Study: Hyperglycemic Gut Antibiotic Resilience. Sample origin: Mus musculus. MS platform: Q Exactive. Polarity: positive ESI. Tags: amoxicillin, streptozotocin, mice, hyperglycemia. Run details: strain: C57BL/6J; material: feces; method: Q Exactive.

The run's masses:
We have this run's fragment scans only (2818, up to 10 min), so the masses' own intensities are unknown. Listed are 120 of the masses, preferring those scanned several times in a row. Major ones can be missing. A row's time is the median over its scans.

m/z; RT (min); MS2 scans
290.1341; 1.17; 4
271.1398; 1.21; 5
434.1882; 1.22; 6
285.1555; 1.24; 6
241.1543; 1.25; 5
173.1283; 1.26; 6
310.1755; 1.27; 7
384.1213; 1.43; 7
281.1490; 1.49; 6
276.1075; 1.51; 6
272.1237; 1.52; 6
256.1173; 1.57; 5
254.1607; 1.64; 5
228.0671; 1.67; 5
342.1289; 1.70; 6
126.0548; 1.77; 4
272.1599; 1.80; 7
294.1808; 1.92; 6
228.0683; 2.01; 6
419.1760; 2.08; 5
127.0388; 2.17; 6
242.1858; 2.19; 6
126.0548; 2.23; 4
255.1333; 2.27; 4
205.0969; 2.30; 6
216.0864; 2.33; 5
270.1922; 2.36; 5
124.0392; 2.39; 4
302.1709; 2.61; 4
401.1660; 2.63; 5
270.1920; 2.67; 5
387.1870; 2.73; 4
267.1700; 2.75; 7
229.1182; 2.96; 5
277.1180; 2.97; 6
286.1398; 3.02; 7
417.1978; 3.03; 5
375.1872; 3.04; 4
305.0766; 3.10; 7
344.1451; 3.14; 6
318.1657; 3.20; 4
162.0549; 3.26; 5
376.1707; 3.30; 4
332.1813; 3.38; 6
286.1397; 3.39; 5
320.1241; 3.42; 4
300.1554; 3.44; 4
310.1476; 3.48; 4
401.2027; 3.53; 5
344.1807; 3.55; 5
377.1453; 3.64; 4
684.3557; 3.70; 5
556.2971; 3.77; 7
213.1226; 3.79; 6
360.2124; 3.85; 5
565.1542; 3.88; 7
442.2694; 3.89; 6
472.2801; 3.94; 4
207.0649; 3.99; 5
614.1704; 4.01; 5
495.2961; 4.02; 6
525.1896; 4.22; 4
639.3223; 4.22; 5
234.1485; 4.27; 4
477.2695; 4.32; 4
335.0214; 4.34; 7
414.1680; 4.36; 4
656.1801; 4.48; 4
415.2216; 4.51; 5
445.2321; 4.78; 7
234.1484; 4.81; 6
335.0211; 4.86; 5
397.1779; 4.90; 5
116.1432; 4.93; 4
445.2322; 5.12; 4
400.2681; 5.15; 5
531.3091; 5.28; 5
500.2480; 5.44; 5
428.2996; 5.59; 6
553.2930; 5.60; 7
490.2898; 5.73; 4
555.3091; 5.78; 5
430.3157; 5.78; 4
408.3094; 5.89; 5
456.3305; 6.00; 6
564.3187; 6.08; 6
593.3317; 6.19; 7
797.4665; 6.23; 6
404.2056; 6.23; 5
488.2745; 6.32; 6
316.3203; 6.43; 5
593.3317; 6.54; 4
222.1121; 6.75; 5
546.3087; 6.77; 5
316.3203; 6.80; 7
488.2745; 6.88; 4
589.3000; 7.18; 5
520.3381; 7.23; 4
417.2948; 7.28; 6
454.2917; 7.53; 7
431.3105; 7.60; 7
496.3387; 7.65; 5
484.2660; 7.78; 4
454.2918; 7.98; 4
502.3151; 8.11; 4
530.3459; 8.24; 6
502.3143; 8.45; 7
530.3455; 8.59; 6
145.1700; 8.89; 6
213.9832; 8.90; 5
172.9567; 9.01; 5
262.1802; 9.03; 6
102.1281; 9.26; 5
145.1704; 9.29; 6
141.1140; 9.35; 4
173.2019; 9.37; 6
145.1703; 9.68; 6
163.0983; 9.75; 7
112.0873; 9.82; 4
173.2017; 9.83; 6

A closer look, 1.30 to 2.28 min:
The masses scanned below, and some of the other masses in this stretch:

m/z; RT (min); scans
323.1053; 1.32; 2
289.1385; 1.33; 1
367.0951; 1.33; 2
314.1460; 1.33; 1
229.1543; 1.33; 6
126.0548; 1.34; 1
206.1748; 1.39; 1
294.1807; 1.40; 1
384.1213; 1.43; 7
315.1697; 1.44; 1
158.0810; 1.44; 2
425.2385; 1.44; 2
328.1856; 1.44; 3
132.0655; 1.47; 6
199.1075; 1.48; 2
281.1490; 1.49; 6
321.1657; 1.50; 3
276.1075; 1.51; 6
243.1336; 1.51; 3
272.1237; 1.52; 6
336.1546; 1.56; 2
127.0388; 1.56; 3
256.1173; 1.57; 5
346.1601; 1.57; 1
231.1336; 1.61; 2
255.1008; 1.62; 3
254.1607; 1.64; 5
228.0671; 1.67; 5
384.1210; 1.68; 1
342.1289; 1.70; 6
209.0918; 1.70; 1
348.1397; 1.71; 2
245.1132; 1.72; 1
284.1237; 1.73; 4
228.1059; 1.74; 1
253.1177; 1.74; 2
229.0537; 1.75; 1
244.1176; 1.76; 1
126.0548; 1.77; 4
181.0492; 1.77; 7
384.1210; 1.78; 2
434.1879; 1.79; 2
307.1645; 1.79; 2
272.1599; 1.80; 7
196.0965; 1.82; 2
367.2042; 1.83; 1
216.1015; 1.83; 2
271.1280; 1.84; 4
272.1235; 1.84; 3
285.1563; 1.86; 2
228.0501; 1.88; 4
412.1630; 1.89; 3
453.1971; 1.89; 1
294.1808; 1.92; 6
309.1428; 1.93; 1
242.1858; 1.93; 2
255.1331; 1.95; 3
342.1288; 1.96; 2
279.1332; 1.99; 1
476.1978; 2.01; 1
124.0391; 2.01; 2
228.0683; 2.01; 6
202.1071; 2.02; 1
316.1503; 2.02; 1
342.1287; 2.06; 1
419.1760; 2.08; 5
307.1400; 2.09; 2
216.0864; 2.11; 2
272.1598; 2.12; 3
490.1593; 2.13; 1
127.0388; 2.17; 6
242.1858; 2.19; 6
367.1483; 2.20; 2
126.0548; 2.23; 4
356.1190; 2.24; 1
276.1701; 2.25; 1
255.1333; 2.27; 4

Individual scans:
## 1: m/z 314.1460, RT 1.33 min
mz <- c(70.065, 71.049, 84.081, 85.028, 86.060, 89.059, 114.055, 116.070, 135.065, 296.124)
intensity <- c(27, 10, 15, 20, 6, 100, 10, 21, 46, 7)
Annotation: Small ions: 116.070 C5H10NO2+, 114.055 C5H8NO2+, 89.059 C4H9O2+, 86.060 C4H8NO+, 85.028 C4H5O2+, 84.081 C5H10N+, 71.049 C4H7O+, 70.065 C4H8N+.

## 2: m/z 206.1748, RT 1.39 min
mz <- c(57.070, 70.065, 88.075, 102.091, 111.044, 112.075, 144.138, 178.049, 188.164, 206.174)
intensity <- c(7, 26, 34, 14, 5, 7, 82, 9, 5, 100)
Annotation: Likely 2-[butyl-[2-(2-hydroxyethoxy)ethyl]amino]ethanol, CCCCN(CCO)CCOCCO (C10H23NO3, [M+H]+).
Fragment ions: m/z 57.070 C4H9+; m/z 70.065 C4H8N+; m/z 88.075 C4H10NO+; m/z 102.091 C5H12NO+; m/z 112.075 C6H10NO+; m/z 144.138 C8H18NO+ (loss of C2H6O2); m/z 188.164 C10H22NO2+ (loss of H2O); m/z 206.174 precursor
Ranked candidates for C10H23NO3 [M+H]+: 2-[butyl-[2-(2-hydroxyethoxy)ethyl]amino]ethanol, CCCCN(CCO)CCOCCO 72%; not listed 28%

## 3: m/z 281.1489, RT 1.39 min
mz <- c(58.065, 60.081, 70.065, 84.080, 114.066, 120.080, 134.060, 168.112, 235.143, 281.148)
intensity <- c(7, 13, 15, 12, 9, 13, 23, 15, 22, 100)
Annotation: [M]+ of C14H21N2O4; best candidate, uncertain: C[N+](C)(C)CC(=O)NC(Cc1ccc(O)cc1)C(=O)O.
Fragment ions: m/z 58.065 C3H8N+; m/z 60.081 C3H10N+; m/z 70.065 C4H8N+; m/z 84.080 C5H10N+; m/z 120.080 C8H10N+; m/z 134.060 C8H8NO+; m/z 235.143 C13H19N2O2+ (loss of CH2O2); m/z 281.148 precursor
Ranked candidates for C14H21N2O4 [M]+: C[N+](C)(C)CC(=O)NC(Cc1ccc(O)cc1)C(=O)O 66%; not listed 34%

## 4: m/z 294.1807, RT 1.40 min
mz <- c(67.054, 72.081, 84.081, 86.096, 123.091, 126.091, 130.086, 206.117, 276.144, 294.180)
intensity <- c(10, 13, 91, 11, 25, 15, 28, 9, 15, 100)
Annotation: Ion formula probably C15H24N3O3+. Class: Carboxylic acids and derivatives.
Fragment ions: m/z 67.054 C5H7+; m/z 72.081 C4H10N+; m/z 84.081 C5H10N+; m/z 86.096 C5H12N+; m/z 123.091 C7H11N2+; m/z 126.091 C7H12NO+; m/z 130.086 C6H12NO2+; m/z 206.117 C12H16NO2+ (loss of C3H8N2O); m/z 294.180 precursor
Ranked candidates for C15H24N3O3 [M]+: CC(=O)NC(CCCC[n+]1ccc(N(C)C)cc1)C(=O)O (in silico) 14%; not listed 86%

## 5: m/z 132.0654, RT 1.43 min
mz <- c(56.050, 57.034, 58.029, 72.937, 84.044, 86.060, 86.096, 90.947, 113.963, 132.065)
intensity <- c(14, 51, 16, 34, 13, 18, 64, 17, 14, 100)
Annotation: C5H10NO3+; most likely C5H9NO3 as [M+H]+. No structure assigned.
Fragment ions: m/z 56.050 C3H6N+ (loss of C2H4O3); m/z 57.034 C3H5O+ (loss of C2H5NO2); m/z 58.029 C2H4NO+ (loss of C3H6O2); m/z 84.044 C4H6NO+ (loss of CH4O2); m/z 86.060 C4H8NO+ (loss of CH2O2); m/z 132.065 precursor

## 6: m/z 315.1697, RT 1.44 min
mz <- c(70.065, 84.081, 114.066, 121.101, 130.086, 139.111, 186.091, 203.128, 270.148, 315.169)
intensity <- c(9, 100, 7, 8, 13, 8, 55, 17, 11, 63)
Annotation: Ion formula probably C18H23N2O3+. This spectrum alone may not be enough to confirm it.
Fragment ions: m/z 70.065 C4H8N+; m/z 84.081 C5H10N+; m/z 121.101 C9H13+; m/z 130.086 C6H12NO2+; m/z 139.111 C9H15O+; m/z 186.091 C12H12NO+; m/z 270.148 C17H20NO2+ (loss of CH3NO); m/z 315.169 precursor

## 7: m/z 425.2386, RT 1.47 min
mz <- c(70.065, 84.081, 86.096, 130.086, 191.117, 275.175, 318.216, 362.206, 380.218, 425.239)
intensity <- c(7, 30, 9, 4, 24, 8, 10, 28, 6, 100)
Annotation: C20H33N4O6+; most likely C20H32N4O6 as [M+H]+. No structure assigned. Class: Carboxylic acids and derivatives.
Fragment ions: m/z 70.065 C4H8N+; m/z 84.081 C5H10N+; m/z 86.096 C5H12N+; m/z 130.086 C6H12NO2+; m/z 191.117 C11H15N2O+; m/z 275.175 C16H23N2O2+; m/z 318.216 C18H28N3O2+; m/z 362.206 C19H28N3O4+ (loss of CH5NO2); m/z 380.218 C19H30N3O5+ (loss of CH3NO); m/z 425.239 precursor

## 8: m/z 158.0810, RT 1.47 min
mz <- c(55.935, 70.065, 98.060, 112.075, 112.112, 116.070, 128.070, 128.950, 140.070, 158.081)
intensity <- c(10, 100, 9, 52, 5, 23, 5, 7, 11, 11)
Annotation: Likely N-acetylproline, CC(=O)N1CCCC1C(=O)O (C7H11NO3, [M+H]+). Class: Carboxylic acids and derivatives.
Fragment ions: m/z 70.065 C4H8N+ pyrrolinium (proline/pyrrolidine immonium); m/z 98.060 C5H8NO+ (loss of C2H4O2); m/z 112.075 C6H10NO+ (loss of CH2O2); m/z 116.070 C5H10NO2+ (loss of C2H2O); m/z 128.070 C6H10NO2+ (loss of CH2O); m/z 140.070 C7H10NO2+ (loss of H2O); m/z 158.081 precursor
Ranked candidates for C7H11NO3 [M+H]+: N-acetylproline, CC(=O)N1CCCC1C(=O)O 84%; not listed 16%

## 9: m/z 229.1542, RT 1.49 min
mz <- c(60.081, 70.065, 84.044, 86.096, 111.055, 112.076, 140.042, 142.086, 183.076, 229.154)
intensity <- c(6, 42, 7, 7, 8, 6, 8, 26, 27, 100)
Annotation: Ion formula probably C11H21N2O3+. Class: Carboxylic acids and derivatives.
Fragment ions: m/z 60.081 C3H10N+; m/z 70.065 C4H8N+; m/z 84.044 C4H6NO+; m/z 86.096 C5H12N+; m/z 111.055 C5H7N2O+; m/z 112.076 C6H10NO+; m/z 142.086 C7H12NO2+ (loss of C4H9NO); m/z 229.154 precursor

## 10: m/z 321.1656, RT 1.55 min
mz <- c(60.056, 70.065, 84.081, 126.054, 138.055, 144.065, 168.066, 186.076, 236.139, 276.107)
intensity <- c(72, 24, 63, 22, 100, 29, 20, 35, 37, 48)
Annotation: C13H25N2O7+; most likely C13H24N2O7 as [M+H]+. No structure assigned. Class: Organooxygen compounds. This scan alone may not settle the call.
Fragment ions: m/z 70.065 C4H8N+; m/z 84.081 C5H10N+; m/z 126.054 C6H8NO2+; m/z 138.055 C7H8NO2+; m/z 144.065 C6H10NO3+; m/z 168.066 C8H10NO3+; m/z 186.076 C8H12NO4+; m/z 276.107 C11H18NO7+ (loss of C2H7N)

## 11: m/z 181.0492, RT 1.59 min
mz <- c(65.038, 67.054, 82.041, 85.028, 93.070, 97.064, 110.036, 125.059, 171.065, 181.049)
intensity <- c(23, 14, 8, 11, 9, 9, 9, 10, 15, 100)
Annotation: Small ions: 93.070 C7H9+, 85.028 C4H5O2+, 67.054 C5H7+, 65.038 C5H5+.

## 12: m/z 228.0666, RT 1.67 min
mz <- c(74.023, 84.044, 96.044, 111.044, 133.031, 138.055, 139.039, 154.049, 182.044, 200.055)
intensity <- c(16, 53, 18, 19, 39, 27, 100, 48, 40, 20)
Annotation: Small ions: 154.049 C7H8NO3+, 139.039 C7H7O3+, 138.055 C7H8NO2+, 111.044 C6H7O2+, 96.044 C5H6NO+, 74.023 C2H4NO2+.

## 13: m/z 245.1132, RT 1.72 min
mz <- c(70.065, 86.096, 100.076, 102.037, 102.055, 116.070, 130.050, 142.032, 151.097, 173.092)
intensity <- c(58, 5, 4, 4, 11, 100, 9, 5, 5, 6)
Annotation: [M+H]+ of C10H16N2O5; best candidate, uncertain: gamma-Glutamylproline, NC(CCC(=O)N1CCCC1C(=O)O)C(=O)O. Class: Carboxylic acids and derivatives.
Fragment ions: m/z 70.065 C4H8N+; m/z 86.096 C5H12N+; m/z 102.055 C4H8NO2+; m/z 116.070 C5H10NO2+; m/z 130.050 C5H8NO3+; m/z 173.092 C7H13N2O3+ (loss of C3H4O2)
Ranked candidates for C10H16N2O5 [M+H]+: gamma-Glutamylproline, NC(CCC(=O)N1CCCC1C(=O)O)C(=O)O 56%; Glu-Pro, NC(CCC(=O)O)C(=O)N1CCCC1C(=O)O 4%; not listed 40%

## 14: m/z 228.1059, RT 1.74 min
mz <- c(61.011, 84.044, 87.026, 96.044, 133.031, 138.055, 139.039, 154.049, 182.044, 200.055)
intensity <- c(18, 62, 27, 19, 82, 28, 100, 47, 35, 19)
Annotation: Small ions: 138.055 C7H8NO2+, 96.044 C5H6NO+, 84.044 C4H6NO+.

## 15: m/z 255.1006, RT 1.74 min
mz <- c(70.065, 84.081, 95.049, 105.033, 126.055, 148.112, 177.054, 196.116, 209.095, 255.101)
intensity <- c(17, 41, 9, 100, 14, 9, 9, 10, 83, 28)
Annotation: Precursor loses CH2O2 to 209.095. Small ions: 148.112 C10H14N+, 95.049 C6H7O+, 84.081 C5H10N+, 70.065 C4H8N+. Ranked ion formulas (unconfirmed): C8H19N2O5S+ 0.14.

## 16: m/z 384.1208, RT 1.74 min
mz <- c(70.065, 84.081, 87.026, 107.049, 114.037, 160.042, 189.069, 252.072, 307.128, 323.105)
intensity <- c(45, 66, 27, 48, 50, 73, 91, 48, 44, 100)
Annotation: C16H22N3O6S+; most likely C16H21N3O6S as [M+H]+. No structure assigned. Class: Carboxylic acids and derivatives.
Fragment ions: m/z 70.065 C4H8N+; m/z 84.081 C5H10N+; m/z 87.026 C4H7S+; m/z 107.049 C7H7O+; m/z 114.037 C5H8NS+; m/z 160.042 C6H10NO2S+; m/z 252.072 C15H12N2S+•; m/z 307.128 C15H19N2O5+ (loss of CH3NOS); m/z 323.105 C15H19N2O4S+ (loss of CH3NO2)
Ranked candidates for C16H21N3O6S [M+H]+: amoxicilloic acid, CC1(C)SC(C(NC(=O)C(N)c2ccc(O)cc2)C(=O)O)NC1C(=O)O 50%; CC(C)(S)C(N=CC(NC(=O)C(N)c1ccc(O)cc1)C(=O)O)C(=O)O 4%; not listed 46%

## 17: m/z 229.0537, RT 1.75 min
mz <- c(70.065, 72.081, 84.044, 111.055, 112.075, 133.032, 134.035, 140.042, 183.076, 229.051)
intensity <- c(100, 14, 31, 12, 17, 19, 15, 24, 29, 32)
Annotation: Ion formula probably C9H10NO6+. What was isolated is the M+1 isotope of that ion.

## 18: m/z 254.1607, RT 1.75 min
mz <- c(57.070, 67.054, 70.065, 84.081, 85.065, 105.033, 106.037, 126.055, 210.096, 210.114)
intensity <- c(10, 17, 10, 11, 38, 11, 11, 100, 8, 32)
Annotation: Ion formula probably C11H20N5O2+. This ion alone may not settle the call.
Fragment ions: m/z 57.070 C4H9+; m/z 67.054 C5H7+; m/z 70.065 C4H8N+; m/z 84.081 C5H10N+; m/z 85.065 C5H9O+; m/z 105.033 C7H5O+; m/z 126.055 C6H8NO2+

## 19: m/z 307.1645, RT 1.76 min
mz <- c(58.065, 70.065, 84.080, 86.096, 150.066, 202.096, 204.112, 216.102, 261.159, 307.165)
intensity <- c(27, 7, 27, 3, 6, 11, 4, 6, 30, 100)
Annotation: C16H23N2O4+; most likely C16H22N2O4 as [M+H]+. No structure assigned.
Fragment ions: m/z 58.065 C3H8N+; m/z 70.065 C4H8N+; m/z 84.080 C5H10N+; m/z 86.096 C5H12N+; m/z 150.066 C9H10O2+•; m/z 216.102 C13H14NO2+ (loss of C3H9NO2); m/z 261.159 C15H21N2O2+ (loss of CH2O2); m/z 307.165 precursor

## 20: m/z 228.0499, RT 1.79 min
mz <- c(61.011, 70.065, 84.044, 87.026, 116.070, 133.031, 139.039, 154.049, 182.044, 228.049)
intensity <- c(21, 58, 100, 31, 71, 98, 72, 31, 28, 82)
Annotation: Ion formula probably C9H10NO6+.

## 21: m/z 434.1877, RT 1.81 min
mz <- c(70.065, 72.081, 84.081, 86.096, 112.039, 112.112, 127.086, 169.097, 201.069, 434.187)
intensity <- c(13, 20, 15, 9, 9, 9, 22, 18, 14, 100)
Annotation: Ion formula probably C17H32N5O4S2+.
Fragment ions: m/z 70.065 C4H8N+; m/z 72.081 C4H10N+; m/z 84.081 C5H10N+; m/z 86.096 C5H12N+; m/z 112.039 C5H6NO2+; m/z 112.112 C7H14N+; m/z 127.086 C6H11N2O+; m/z 169.097 C8H13N2O2+; m/z 434.187 precursor

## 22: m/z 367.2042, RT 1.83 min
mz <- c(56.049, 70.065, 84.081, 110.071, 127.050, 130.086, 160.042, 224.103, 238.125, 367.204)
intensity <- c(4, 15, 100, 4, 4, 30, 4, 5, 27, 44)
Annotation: Ion formula probably C19H31N2O3S+.
Fragment ions: m/z 70.065 C4H8N+; m/z 84.081 C5H10N+; m/z 127.050 C5H7N2O2+; m/z 130.086 C6H12NO2+; m/z 160.042 C6H10NO2S+; m/z 238.125 C13H20NOS+; m/z 367.204 precursor

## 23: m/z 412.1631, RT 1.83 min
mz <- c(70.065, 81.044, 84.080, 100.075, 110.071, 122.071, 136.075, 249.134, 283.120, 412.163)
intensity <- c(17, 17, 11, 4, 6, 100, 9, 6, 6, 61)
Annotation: Small ions: 122.071 C6H8N3+, 110.071 C5H8N3+, 84.080 C5H10N+, 81.044 C4H5N2+, 70.065 C4H8N+.

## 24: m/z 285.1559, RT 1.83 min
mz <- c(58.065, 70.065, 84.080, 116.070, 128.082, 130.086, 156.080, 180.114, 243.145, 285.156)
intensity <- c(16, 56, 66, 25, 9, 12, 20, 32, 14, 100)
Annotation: Precursor loses C2H2O to 243.145. Ranked ion formulas (unconfirmed): C12H21N4O4+ 0.51. Top candidate: [M+H]+ of C12H20N4O4. Assuming C12H21N4O4+: assigned product ions: 243.145 C10H19N4O3+, 156.080 C11H10N+, 130.086 C6H12NO2+, 128.082 C5H10N3O+, 116.070 C5H10NO2+, 84.080 C5H10N+, 70.065 C4H8N+, 58.065 C3H8N+.

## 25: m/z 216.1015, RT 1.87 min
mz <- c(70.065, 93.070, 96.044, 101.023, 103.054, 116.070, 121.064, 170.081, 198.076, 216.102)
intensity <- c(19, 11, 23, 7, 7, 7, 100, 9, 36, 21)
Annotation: C13H14NO2+; most likely C13H13NO2 as [M+H]+. No structure assigned.
Fragment ions: m/z 70.065 C4H8N+; m/z 93.070 C7H9+; m/z 96.044 C5H6NO+; m/z 103.054 C8H7+; m/z 116.070 C5H10NO2+; m/z 121.064 C8H9O+ (loss of C5H5NO); m/z 216.102 precursor
Ranked candidates for C13H14NO2 [M]+: Oc1ccc(CC[n+]2cccc(O)c2)cc1 (in silico) 19%; not listed 81%

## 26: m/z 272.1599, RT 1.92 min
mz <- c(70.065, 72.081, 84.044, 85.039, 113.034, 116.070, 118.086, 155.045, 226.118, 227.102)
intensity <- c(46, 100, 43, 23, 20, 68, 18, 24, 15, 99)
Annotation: Ion formula probably C12H22N3O4+.
Fragment ions: m/z 70.065 C4H8N+; m/z 72.081 C4H10N+; m/z 84.044 C4H6NO+; m/z 85.039 C3H5N2O+; m/z 113.034 C4H5N2O2+; m/z 116.070 C5H10NO2+; m/z 118.086 C5H12NO2+; m/z 155.045 C6H7N2O3+; m/z 226.118 C10H16N3O3+ (loss of C2H6O); m/z 227.102 C10H15N2O4+ (loss of C2H7N)

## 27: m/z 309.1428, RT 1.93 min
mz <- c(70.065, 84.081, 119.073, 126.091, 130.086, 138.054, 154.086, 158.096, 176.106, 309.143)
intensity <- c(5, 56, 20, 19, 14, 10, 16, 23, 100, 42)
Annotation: Ranked ion formulas (unconfirmed): C15H21N2O5+ 0.77. Top candidate: [M+H]+ of C15H20N2O5. Assuming C15H21N2O5+: assigned ions: 176.106 C11H14NO+, 158.096 C11H12N+, 154.086 C8H12NO2+, 138.054 C7H8NO2+, 130.086 C6H12NO2+, 126.091 C7H12NO+, 84.081 C5H10N+, 70.065 C4H8N+.

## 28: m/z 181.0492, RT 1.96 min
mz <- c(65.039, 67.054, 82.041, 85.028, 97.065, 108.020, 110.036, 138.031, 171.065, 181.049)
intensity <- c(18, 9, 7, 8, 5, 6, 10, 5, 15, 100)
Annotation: Small ions: 85.028 C4H5O2+, 67.054 C5H7+, 65.039 C5H5+.

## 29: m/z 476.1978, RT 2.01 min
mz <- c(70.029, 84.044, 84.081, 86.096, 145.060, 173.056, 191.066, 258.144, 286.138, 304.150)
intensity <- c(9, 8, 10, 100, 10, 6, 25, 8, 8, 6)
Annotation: C18H30N5O10+; most likely C18H29N5O10 as [M+H]+. No structure assigned. Class: Polypeptides.
Fragment ions: m/z 70.029 C3H4NO+; m/z 84.044 C4H6NO+; m/z 84.081 C5H10N+; m/z 86.096 C5H12N+; m/z 145.060 C5H9N2O3+; m/z 173.056 C6H9N2O4+; m/z 191.066 C6H11N2O5+; m/z 258.144 C11H20N3O4+; m/z 286.138 C12H20N3O5+; m/z 304.150 C12H22N3O6+

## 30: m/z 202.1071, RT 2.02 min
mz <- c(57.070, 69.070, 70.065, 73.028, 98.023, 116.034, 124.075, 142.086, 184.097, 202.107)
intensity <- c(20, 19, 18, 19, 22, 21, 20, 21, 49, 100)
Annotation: Composition C9H16NO4+; not identified further.
Fragment ions: m/z 57.070 C4H9+; m/z 69.070 C5H9+; m/z 70.065 C4H8N+; m/z 73.028 C3H5O2+; m/z 98.023 C4H4NO2+; m/z 116.034 C4H6NO3+ (loss of C5H10O); m/z 124.075 C7H10NO+ (loss of C2H6O3); m/z 142.086 C7H12NO2+ (loss of C2H4O2); m/z 184.097 C9H14NO3+ (loss of H2O); m/z 202.107 precursor

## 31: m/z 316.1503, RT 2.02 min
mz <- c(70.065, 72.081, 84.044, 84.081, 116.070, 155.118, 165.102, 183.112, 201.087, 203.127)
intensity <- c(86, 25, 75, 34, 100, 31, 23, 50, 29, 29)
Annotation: C13H22N3O6+; most likely C13H21N3O6 as [M+H]+. No structure assigned.
Fragment ions: m/z 70.065 C4H8N+; m/z 72.081 C4H10N+; m/z 84.044 C4H6NO+; m/z 84.081 C5H10N+; m/z 116.070 C5H10NO2+; m/z 155.118 C8H15N2O+; m/z 165.102 C9H13N2O+; m/z 183.112 C9H15N2O2+; m/z 201.087 C8H13N2O4+; m/z 203.127 C10H19O4+

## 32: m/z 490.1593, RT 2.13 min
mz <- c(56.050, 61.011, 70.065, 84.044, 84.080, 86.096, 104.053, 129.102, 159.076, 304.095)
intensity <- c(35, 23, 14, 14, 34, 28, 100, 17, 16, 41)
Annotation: Small ions: 159.076 C6H11N2O3+, 129.102 C6H13N2O+, 86.096 C5H12N+, 84.080 C5H10N+, 84.044 C4H6NO+, 70.065 C4H8N+, 56.050 C3H6N+.

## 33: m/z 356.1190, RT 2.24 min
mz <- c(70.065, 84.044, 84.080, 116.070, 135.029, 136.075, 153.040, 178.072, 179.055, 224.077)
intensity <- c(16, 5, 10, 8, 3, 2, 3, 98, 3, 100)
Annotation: C13H18N5O7+; most likely C13H17N5O7 as [M+H]+. No structure assigned. Class: Purine nucleosides.
Fragment ions: m/z 70.065 C4H8N+; m/z 84.044 C4H6NO+; m/z 84.080 C5H10N+; m/z 116.070 C5H10NO2+; m/z 178.072 C7H8N5O+; m/z 224.077 C8H10N5O3+
Ranked candidates for C13H17N5O7 [M+H]+: CC(Nc1nc(O)c2ncn(C3OC(CO)C(O)C3O)c2n1)C(=O)O 39%; CC(C(=O)O)C12N=CN(C3OC(CO)C(O)C3O)C1=NC(=N)NC2=O 4%; not listed 57%

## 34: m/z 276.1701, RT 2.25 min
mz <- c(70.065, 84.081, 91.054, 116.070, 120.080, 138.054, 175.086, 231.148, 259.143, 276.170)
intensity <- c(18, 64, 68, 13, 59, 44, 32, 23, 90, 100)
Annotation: C15H22N3O2+; most likely C15H21N3O2 as [M+H]+. No structure assigned. Class: Carboxylic acids and derivatives.
Fragment ions: m/z 70.065 C4H8N+; m/z 84.081 C5H10N+; m/z 91.054 C7H7+; m/z 116.070 C5H10NO2+; m/z 120.080 C8H10N+; m/z 138.054 C7H8NO2+; m/z 175.086 C10H11N2O+; m/z 231.148 C14H19N2O+ (loss of CH3NO); m/z 259.143 C15H19N2O2+ (loss of NH3); m/z 276.170 precursor
Ranked candidates for C15H21N3O2 [M+H]+: 3-(4-aminobutyl)-6-benzylpiperazine-2,5-dione, NCCCCC1NC(=O)C(Cc2ccccc2)NC1=O 17%; CC(C)(N)CC1NC(=O)C(Cc2ccccc2)NC1=O (in silico) 5%; not listed 78%

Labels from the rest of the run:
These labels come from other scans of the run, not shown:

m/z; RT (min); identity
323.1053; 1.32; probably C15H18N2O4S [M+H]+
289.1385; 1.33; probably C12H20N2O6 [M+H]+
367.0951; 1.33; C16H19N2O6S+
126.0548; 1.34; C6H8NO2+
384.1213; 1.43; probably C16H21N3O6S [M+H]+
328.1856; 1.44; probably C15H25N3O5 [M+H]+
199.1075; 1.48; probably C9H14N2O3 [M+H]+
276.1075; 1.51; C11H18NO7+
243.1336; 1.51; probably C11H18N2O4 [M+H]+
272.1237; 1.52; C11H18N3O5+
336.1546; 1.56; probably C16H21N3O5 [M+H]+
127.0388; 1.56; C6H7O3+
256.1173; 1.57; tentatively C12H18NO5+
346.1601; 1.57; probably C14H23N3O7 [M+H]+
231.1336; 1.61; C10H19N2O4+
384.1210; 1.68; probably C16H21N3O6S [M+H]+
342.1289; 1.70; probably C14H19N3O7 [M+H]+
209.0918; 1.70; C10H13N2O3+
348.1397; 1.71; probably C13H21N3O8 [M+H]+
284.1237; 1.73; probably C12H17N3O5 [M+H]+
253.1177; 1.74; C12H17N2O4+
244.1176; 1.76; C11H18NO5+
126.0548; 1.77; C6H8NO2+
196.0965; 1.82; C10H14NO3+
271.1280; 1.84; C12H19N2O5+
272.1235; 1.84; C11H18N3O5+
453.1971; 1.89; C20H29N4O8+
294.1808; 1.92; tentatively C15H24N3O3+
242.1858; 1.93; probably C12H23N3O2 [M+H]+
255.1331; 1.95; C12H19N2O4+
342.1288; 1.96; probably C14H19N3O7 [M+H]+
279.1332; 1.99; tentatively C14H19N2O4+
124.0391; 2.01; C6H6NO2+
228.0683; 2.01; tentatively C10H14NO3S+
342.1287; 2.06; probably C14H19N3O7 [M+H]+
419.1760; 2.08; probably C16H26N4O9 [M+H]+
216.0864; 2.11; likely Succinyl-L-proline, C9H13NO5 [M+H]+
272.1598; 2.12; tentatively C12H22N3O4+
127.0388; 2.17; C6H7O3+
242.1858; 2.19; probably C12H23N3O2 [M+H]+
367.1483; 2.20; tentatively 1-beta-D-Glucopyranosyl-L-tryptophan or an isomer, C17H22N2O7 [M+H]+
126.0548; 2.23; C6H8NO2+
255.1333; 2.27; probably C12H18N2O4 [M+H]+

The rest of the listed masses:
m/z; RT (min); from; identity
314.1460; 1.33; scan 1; unlabelled
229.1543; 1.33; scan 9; tentatively C11H21N2O3+
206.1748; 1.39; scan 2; likely 2-[butyl-[2-(2-hydroxyethoxy)ethyl]amino]ethanol, C10H23NO3 [M+H]+
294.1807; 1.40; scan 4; tentatively C15H24N3O3+
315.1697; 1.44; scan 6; tentatively C18H23N2O3+
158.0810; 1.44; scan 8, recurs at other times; likely N-acetylproline, C7H11NO3 [M+H]+ (perhaps background, or a peak's tail)
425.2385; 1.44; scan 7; probably C20H32N4O6 [M+H]+
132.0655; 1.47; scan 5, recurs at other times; probably C5H9NO3 [M+H]+ (perhaps background, or a peak's tail)
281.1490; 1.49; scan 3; tentatively C[N+](C)(C)CC(=O)NC(Cc1ccc(O)cc1)C(=O)O, C14H21N2O4 [M]+
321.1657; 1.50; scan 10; probably C13H24N2O7 [M+H]+
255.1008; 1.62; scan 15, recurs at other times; unlabelled (perhaps background, or a peak's tail)
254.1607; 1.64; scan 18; tentatively C11H20N5O2+
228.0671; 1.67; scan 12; unlabelled
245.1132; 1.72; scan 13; tentatively gamma-Glutamylproline, C10H16N2O5 [M+H]+
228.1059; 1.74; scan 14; unlabelled
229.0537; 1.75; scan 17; perhaps an isotope peak of C9H10NO6+
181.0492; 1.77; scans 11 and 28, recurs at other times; unlabelled (perhaps background, or a peak's tail)
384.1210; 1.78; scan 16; probably C16H21N3O6S [M+H]+
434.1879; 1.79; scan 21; tentatively C17H32N5O4S2+
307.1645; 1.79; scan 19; probably C16H22N2O4 [M+H]+
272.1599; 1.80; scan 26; tentatively C12H22N3O4+
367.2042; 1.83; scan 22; tentatively C19H31N2O3S+
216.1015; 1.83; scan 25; probably C13H13NO2 [M+H]+
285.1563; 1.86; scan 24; unlabelled
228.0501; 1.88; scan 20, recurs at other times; tentatively C9H10NO6+ (perhaps background, or a peak's tail)
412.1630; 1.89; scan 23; unlabelled
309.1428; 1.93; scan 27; unlabelled
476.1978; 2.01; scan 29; probably C18H29N5O10 [M+H]+
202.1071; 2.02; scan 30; C9H16NO4+
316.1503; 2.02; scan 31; probably C13H21N3O6 [M+H]+
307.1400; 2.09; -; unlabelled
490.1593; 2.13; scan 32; unlabelled
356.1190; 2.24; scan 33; probably C13H17N5O7 [M+H]+
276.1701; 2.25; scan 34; probably C15H21N3O2 [M+H]+